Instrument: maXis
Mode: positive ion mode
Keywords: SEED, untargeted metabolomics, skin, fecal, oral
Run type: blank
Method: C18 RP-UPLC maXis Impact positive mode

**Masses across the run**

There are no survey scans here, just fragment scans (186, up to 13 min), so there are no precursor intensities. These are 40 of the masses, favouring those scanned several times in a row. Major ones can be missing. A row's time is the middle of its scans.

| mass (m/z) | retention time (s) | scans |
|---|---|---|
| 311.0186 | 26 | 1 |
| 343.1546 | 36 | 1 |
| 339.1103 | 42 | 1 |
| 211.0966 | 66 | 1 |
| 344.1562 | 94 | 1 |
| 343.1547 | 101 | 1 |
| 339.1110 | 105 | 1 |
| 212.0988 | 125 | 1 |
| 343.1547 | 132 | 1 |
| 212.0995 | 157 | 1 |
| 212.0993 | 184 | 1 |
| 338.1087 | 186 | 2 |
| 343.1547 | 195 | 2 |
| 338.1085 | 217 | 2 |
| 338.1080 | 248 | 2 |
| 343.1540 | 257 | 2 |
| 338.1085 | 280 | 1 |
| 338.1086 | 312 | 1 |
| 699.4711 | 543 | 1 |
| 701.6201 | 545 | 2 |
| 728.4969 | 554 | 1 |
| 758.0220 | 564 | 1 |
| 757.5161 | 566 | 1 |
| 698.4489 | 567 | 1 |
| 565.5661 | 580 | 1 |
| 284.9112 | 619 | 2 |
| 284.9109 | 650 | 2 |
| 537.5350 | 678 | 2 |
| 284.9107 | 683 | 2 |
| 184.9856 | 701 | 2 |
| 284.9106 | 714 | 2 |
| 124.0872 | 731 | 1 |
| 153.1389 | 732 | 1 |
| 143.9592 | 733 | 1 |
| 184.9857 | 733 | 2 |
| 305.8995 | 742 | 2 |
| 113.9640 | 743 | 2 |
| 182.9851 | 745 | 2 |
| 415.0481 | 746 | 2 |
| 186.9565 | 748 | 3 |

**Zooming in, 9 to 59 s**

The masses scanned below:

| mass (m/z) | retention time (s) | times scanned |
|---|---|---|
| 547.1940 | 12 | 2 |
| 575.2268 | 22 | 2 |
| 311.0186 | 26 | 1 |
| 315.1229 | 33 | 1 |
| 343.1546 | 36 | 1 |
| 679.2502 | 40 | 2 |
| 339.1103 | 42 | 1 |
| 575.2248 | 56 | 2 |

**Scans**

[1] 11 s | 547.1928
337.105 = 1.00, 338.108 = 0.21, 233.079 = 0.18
Tentative formulas, best first: C26H31N2O11+, score 0.12.

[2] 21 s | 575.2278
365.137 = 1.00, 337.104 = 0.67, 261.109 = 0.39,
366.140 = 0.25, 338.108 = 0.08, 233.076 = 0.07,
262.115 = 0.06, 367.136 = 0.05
Likely formula C31H36O9 ([M+Na]+, ion C31H36NaO9+). (p = 0.80).
Peaks: m/z 261.109 C13H18NaO4+

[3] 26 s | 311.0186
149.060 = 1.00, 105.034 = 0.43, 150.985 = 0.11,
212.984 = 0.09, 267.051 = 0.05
Tentative formulas, best first: C13H11O7S+, score 0.20; C11H12NaO7S+, score 0.14.

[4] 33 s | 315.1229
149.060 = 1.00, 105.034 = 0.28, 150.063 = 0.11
Tentatively Diethylene glycol dibenzoate, O=C(OCCOCCOC(=O)c1ccccc1)c1ccccc1 (C18H18O5, [M+H]+). (p = 0.56).
Structure candidates for C18H18O5 [M+H]+, most likely first: Diethylene glycol dibenzoate, O=C(OCCOCCOC(=O)c1ccccc1)c1ccccc1 0.56; something else 0.44
Peaks: m/z 105.034 C7H5O+; m/z 149.060 C9H9O2+

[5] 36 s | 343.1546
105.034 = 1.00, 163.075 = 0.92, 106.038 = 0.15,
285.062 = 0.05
Tentatively Di(propylene glycol) dibenzoate, CC(COCC(C)OC(=O)c1ccccc1)OC(=O)c1ccccc1 (C20H22O5, [M+H]+). (p = 0.60). Class: Benzene and substituted derivatives.
Structure candidates for C20H22O5 [M+H]+, most likely first: Di(propylene glycol) dibenzoate, CC(COCC(C)OC(=O)c1ccccc1)OC(=O)c1ccccc1 0.60; 2-(2-benzoyloxypropoxy)propyl benzoate, CC(COC(=O)c1ccccc1)OCC(C)OC(=O)c1ccccc1 0.11; 3-(3-benzoyloxypropoxy)propyl benzoate, O=C(OCCCOCCCOC(=O)c1ccccc1)c1ccccc1 0.10; 2-(1-benzoyloxypropan-2-yloxy)propyl benzoate, CC(COC(=O)c1ccccc1)OC(C)COC(=O)c1ccccc1 0.09; something else 0.10
Peaks: m/z 105.034 C7H5O+; m/z 163.075 C10H11O2+

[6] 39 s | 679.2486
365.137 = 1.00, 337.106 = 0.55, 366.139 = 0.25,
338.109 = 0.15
Tentative formulas, best first: C29H43O18+, score 0.21.

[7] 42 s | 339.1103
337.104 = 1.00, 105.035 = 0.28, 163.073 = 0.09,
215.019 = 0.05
Tentatively Diethylene glycol dibenzoate, O=C(OCCOCCOC(=O)c1ccccc1)c1ccccc1 (C18H18O5, [M+Na]+). What was isolated is the M+2 isotope of that ion. (p = 0.59)

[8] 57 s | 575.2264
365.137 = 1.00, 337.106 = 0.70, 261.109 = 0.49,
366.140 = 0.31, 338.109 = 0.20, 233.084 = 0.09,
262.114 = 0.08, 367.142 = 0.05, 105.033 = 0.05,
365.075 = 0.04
Likely formula C31H36O9 ([M+Na]+, ion C31H36NaO9+). (p = 0.80).
Peaks: m/z 233.084 C13H13O4+; m/z 261.109 C13H18NaO4+

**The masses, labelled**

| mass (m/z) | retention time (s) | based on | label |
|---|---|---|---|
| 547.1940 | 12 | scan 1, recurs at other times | no label (perhaps background, or a peak's tail) |
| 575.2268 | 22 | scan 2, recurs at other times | probably C31H36O9 [M+Na]+ (perhaps background, or a peak's tail) |
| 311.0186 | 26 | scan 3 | no label |
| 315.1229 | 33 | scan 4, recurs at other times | tentatively Diethylene glycol dibenzoate, C18H18O5 [M+H]+, usually a lab contaminant (perhaps background, or a peak's tail) |
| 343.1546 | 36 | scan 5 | tentatively Di(propylene glycol) dibenzoate, C20H22O5 [M+H]+, usually a lab contaminant |
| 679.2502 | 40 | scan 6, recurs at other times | no label (perhaps background, or a peak's tail) |
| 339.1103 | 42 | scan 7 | perhaps an isotope peak of C18H18NaO5+ |
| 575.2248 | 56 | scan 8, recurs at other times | probably C31H36O9 [M+Na]+ (perhaps background, or a peak's tail) |